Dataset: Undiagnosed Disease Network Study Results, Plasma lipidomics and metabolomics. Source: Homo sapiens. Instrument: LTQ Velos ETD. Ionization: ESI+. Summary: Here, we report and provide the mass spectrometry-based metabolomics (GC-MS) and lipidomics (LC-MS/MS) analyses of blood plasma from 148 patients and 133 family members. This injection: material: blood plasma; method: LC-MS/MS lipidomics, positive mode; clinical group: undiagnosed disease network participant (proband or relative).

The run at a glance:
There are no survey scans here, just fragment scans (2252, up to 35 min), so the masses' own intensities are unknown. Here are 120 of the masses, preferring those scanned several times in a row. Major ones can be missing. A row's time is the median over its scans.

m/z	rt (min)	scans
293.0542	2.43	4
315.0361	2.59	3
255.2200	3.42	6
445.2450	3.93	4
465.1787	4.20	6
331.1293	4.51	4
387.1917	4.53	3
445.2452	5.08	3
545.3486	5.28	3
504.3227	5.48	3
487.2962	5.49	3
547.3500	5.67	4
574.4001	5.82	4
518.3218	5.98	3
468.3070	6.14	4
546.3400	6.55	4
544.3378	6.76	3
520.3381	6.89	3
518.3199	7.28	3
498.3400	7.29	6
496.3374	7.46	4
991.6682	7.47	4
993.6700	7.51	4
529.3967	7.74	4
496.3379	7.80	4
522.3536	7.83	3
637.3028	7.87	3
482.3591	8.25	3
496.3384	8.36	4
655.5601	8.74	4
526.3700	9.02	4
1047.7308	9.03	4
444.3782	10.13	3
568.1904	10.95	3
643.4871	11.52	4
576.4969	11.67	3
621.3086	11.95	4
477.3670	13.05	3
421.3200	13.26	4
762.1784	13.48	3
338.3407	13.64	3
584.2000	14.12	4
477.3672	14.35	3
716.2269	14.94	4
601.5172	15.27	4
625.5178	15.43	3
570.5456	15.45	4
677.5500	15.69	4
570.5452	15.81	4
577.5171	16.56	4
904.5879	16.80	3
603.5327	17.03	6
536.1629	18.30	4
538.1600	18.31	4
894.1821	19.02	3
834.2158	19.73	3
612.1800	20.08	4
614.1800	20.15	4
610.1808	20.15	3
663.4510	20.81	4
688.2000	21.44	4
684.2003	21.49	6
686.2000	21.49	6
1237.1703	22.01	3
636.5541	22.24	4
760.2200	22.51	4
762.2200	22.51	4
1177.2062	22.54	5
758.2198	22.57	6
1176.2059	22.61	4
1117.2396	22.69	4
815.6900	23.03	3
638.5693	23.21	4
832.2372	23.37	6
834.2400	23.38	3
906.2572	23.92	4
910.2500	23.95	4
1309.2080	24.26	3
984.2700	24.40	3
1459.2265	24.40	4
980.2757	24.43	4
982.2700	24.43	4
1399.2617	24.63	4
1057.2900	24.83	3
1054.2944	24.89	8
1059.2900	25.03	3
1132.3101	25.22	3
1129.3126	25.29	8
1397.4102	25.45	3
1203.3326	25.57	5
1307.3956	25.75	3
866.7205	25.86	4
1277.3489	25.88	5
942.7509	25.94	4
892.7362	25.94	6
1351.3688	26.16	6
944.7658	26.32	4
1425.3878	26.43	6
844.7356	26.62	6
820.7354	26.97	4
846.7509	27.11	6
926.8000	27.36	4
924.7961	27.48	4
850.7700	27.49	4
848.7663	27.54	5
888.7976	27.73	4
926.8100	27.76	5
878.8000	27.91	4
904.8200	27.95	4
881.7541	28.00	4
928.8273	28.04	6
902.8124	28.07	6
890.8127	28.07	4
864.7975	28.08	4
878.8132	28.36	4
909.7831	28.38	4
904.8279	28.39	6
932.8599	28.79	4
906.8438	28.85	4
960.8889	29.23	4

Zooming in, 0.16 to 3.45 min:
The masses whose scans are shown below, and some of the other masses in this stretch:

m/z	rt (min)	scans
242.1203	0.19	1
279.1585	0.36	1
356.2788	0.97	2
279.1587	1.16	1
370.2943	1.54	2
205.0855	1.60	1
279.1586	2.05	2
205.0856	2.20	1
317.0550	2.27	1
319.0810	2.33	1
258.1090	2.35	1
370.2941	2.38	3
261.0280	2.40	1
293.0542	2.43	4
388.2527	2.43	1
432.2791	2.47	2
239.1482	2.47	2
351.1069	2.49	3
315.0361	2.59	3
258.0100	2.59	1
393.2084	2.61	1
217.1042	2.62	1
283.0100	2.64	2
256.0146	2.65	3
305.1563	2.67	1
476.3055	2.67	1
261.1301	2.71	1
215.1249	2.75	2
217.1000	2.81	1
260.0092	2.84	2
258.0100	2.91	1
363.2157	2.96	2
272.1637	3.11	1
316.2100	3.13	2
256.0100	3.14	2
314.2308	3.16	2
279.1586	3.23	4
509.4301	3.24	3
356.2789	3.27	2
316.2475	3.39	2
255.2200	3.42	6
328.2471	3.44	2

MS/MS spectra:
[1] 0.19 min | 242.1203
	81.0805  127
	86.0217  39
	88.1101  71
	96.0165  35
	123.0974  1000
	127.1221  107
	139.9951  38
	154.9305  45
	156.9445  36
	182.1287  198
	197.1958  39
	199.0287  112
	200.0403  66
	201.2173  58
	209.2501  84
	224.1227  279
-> Best ion formula, uncertain: C12H20NO2S+. A better scan would help confirm this. Some main peaks are unassigned, so the spectrum may be mixed.

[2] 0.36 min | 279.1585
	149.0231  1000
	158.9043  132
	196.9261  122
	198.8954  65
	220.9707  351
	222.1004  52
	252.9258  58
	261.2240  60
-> Ion C16H23O4+, likely [M+H]+ of C16H22O4; structure open. Confidence 0.93. Likely class: Benzene and substituted derivatives.
Assigned peaks:
- 149.0231 = C8H5O3+ (loss of C8H18O)

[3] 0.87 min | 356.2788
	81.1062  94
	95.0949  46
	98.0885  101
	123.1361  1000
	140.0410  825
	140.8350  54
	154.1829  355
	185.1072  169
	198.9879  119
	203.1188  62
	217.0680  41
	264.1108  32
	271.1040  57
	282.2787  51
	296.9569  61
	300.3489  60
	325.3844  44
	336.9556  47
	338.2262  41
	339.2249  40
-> Best ion formula, uncertain: C20H38NO4+. A better scan would help confirm this. Some main peaks are unassigned, so the spectrum may be mixed.

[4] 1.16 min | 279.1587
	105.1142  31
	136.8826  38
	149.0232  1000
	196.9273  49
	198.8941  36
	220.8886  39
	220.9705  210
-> Ion C16H23O4+, likely [M+H]+ of C16H22O4; structure open. Confidence 0.95.
Assigned peaks:
- 149.0232 = C8H5O3+ (loss of C8H18O)

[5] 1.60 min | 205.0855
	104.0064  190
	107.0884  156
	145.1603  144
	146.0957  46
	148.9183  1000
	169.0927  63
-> Likely inorganic or metal-containing ion. A better scan would help confirm this. Confidence 0.78.

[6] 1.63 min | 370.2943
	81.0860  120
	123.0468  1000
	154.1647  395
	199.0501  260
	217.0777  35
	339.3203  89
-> Best ion formula, uncertain: C21H40NO4+. A better scan would help confirm this. Some main peaks are unassigned, so the spectrum may be mixed.

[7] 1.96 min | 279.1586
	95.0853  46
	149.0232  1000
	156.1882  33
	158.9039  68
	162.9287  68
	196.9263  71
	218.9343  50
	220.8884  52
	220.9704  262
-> Ion C16H23O4+, likely [M+H]+ of C16H22O4; structure open. Confidence 0.94.
Assigned peaks:
- 149.0232 = C8H5O3+ (loss of C8H18O)
- 95.0853 = C7H11+ (loss of C9H12O4)

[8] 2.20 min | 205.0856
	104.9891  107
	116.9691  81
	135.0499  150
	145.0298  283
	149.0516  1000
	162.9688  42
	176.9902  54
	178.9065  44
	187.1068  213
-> Best ion formula, uncertain: C12H13O3+. A better scan would help confirm this. Some main peaks are unassigned, so the spectrum may be mixed.

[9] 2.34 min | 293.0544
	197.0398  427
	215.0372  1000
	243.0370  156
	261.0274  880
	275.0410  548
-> Likely inorganic or metal-containing ion. A better scan would help confirm this. Confidence 0.78.

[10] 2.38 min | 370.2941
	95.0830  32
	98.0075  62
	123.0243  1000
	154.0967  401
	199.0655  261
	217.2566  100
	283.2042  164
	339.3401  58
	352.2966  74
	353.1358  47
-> Best ion formula, uncertain: C21H40NO4+. A better scan would help confirm this.

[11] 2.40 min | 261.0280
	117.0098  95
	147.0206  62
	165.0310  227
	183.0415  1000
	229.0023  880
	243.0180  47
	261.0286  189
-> Likely metal adduct ion. Confidence 0.72.

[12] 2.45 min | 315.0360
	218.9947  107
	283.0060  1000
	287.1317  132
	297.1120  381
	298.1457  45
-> Likely inorganic or metal-containing ion. A better scan would help confirm this. Confidence 0.78.

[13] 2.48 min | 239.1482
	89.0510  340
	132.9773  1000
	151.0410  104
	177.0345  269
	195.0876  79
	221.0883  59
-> Composition C10H23O6+; not identified further. A better scan would help confirm this. Some main peaks are unassigned, so the spectrum may be mixed.

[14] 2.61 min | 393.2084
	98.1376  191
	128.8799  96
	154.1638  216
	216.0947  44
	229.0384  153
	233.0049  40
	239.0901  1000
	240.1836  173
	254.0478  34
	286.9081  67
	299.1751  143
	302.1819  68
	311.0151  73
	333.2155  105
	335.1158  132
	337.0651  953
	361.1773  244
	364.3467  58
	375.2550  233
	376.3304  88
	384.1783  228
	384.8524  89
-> Best ion formula, uncertain: C16H34NaO9+. Another ion of the same compound would help confirm this.

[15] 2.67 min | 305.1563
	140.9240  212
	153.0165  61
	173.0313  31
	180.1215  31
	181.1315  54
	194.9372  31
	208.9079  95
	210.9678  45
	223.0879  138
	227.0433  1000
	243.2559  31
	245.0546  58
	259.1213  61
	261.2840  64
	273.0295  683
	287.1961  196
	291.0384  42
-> Best ion formula, uncertain: C12H26NaO7+. Another ion of the same compound would help confirm this. Some main peaks are unassigned, so the spectrum may be mixed.

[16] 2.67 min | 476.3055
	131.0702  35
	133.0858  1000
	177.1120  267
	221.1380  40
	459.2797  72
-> Likely decaethylene glycol, OCCOCCOCCOCCOCCOCCOCCOCCOCCOCCO (C20H42O11, [M+NH4]+). Confidence 0.86.
Possible structures for C20H42O11 [M+NH4]+ (probability):
- decaethylene glycol, OCCOCCOCCOCCOCCOCCOCCOCCOCCOCCO, p=86%
- none of these, p=14%
Assigned peaks:
- 459.2797 = C20H43O11+ (loss of NH3)
- 177.1120 = C8H17O4+ (*CCOCCOCCOCCO)
- 133.0858 = C6H13O3+ (*CCOCCOCCO)

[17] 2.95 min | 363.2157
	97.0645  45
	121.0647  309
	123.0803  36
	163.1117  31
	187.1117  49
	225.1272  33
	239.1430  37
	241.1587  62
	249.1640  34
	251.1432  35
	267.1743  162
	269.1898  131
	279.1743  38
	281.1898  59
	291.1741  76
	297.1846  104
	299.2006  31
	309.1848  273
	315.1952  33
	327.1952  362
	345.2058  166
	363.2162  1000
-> Neutral formula C21H30O5 ([M+H]+); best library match Hydrocortisone, SMILES CC12CCC(=O)C=C1CCC1C2C(O)CC2(C)C1CCC2(O)C(=O)CO.
Assigned peaks:
- 363.2162 = C21H31O5+ precursor
- 345.2058 = C21H29O4+ (loss of H2O)
- 327.1952 = C21H27O3+ (loss of 2 H2O)
- 315.1952 = C20H27O3+ (loss of CH4O2)
- 309.1848 = C21H25O2+ (loss of 3 H2O)
- 299.2006 = C20H27O2+ (loss of CH2O2 + H2O)
- 297.1846 = C20H25O2+
- 291.1741 = C21H23O+
- 281.1898 = C20H25O+
- 279.1743 = C20H23O+
- 269.1898 = C19H25O+ (loss of C2H6O4)
- 267.1743 = C19H23O+
- 251.1432 = C18H19O+
- 249.1640 = C19H21+
- 241.1587 = C17H21O+ (loss of C4H10O4)
- 187.1117 = C13H15O+ (loss of C8H16O4)
- 163.1117 = C11H15O+
- 123.0803 = C8H11O+
- 121.0647 = C8H9O+
- 97.0645 = C6H9O+

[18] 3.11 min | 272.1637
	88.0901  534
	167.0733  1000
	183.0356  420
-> Best ion formula, uncertain: C17H22NO2+. Confidence 0.50.
Assigned peaks:
- 167.0733 = C12H9N+•

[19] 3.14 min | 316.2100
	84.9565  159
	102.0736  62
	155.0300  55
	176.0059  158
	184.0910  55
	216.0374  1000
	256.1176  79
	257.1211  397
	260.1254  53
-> Best ion formula, uncertain: C16H30NO5+. A better scan would help confirm this. Some main peaks are unassigned, so the spectrum may be mixed.

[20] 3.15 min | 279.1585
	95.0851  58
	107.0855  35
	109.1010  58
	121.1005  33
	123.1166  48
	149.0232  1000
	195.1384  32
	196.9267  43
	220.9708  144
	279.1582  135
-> Ion C16H23O4+, likely [M+H]+ of C16H22O4; structure open. Confidence 0.93.
Assigned peaks:
- 279.1582 = C16H23O4+ precursor
- 149.0232 = C8H5O3+ (loss of C8H18O)
- 123.1166 = C9H15+ (loss of C7H8O4)
- 109.1010 = C8H13+ (loss of C8H10O4)
- 95.0851 = C7H11+ (loss of C9H12O4)

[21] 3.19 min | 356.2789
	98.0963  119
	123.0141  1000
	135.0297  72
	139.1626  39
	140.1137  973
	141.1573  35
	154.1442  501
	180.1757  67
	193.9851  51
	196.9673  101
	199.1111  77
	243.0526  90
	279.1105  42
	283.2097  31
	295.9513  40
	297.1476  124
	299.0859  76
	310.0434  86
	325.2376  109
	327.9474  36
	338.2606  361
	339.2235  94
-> Precursor loses CH5N to 325.2376. Low-mass fragments fit 135.0297 C5H3N4O+, 98.0963 C6H12N+.

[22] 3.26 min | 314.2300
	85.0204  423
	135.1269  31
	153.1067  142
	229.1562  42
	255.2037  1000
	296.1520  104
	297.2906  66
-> Best ion formula, uncertain: C17H32NO4+. A better scan would help confirm this. Some main peaks are unassigned, so the spectrum may be mixed.

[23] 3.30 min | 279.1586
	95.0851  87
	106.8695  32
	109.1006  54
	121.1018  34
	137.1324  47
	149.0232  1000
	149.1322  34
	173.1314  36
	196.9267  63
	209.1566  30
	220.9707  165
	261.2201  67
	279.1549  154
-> Ion C16H23O4+, likely [M+H]+ of C16H22O4; structure open. Confidence 0.92. Likely class: Benzene and substituted derivatives.
Assigned peaks:
- 149.0232 = C8H5O3+ (loss of C8H18O)
- 137.1324 = C10H17+ (loss of C6H6O4)
- 109.1006 = C8H13+ (loss of C8H10O4)
- 95.0851 = C7H11+ (loss of C9H12O4)

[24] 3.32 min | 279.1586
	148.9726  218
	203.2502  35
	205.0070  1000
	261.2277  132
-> Composition C16H23O4+; not identified further. A better scan would help confirm this. Some main peaks are unassigned, so the spectrum may be mixed.

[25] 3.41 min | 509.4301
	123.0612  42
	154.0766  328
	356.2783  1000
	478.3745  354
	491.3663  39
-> Tentatively Bis(1,2,2,6,6-pentamethyl-4-piperidyl) sebacate, CN1C(C)(C)CC(OC(=O)CCCCCCCCC(=O)OC2CC(C)(C)N(C)C(C)(C)C2)CC1(C)C or a related isomer (C30H56N2O4, [M+H]+). A better scan would help confirm this. Confidence 0.62.
Possible structures for C30H56N2O4 [M+H]+ (probability):
- Bis(1,2,2,6,6-pentamethyl-4-piperidyl) sebacate, CN1C(C)(C)CC(OC(=O)CCCCCCCCC(=O)OC2CC(C)(C)N(C)C(C)(C)C2)CC1(C)C, p=31%
- none of these, p=69%
Assigned peaks:
- 356.2783 = C20H38NO4+ (loss of C10H19N)
- 154.0766 = C12H10+•

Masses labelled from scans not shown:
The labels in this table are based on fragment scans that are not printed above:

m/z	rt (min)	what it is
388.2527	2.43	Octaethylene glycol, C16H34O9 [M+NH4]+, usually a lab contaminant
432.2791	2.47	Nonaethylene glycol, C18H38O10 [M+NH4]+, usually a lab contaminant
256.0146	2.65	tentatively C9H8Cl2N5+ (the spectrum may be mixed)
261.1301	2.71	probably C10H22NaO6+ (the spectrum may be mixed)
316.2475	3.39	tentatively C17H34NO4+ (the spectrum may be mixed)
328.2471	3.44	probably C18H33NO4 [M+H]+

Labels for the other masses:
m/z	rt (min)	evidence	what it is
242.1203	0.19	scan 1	tentatively C12H20NO2S+ (the spectrum may be mixed)
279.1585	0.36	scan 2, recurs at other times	probably C16H22O4 [M+H]+ (perhaps background, or a peak's tail)
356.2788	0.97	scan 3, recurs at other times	tentatively C20H38NO4+ (the spectrum may be mixed) (perhaps background, or a peak's tail)
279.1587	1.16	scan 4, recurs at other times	probably C16H22O4 [M+H]+ (perhaps background, or a peak's tail)
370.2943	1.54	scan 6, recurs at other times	tentatively C21H40NO4+ (the spectrum may be mixed) (perhaps background, or a peak's tail)
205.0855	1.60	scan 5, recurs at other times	probably an inorganic or metal-containing ion (perhaps background, or a peak's tail)
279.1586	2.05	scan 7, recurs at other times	probably C16H22O4 [M+H]+ (perhaps background, or a peak's tail)
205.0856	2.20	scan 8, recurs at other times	tentatively C12H13O3+ (the spectrum may be mixed) (perhaps background, or a peak's tail)
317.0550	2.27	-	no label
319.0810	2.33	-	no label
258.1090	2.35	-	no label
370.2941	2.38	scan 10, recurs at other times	tentatively C21H40NO4+ (perhaps background, or a peak's tail)
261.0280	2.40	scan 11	probably a metal adduct ion
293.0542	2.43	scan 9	probably an inorganic or metal-containing ion
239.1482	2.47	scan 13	probably C10H23O6+ (the spectrum may be mixed)
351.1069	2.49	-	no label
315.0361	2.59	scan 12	probably an inorganic or metal-containing ion
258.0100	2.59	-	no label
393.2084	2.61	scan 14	tentatively C16H34NaO9+
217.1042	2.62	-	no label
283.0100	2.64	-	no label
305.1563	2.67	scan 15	tentatively C12H26NaO7+ (the spectrum may be mixed)
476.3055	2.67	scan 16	likely decaethylene glycol, C20H42O11 [M+NH4]+, usually a lab contaminant
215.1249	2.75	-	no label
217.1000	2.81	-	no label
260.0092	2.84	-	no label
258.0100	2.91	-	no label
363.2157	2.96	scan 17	putatively Hydrocortisone, C21H30O5 [M+H]+
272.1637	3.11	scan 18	tentatively C17H22NO2+
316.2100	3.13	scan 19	tentatively C16H30NO5+ (the spectrum may be mixed)
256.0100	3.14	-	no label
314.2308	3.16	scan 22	tentatively C17H32NO4+ (the spectrum may be mixed)
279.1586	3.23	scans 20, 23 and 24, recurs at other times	probably C16H22O4 [M+H]+ (perhaps background, or a peak's tail)
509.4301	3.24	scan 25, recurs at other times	tentatively Bis(1,2,2,6,6-pentamethyl-4-piperidyl) sebacate or an isomer, C30H56N2O4 [M+H]+, usually a lab contaminant (perhaps background, or a peak's tail)
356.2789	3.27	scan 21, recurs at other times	no label (perhaps background, or a peak's tail)
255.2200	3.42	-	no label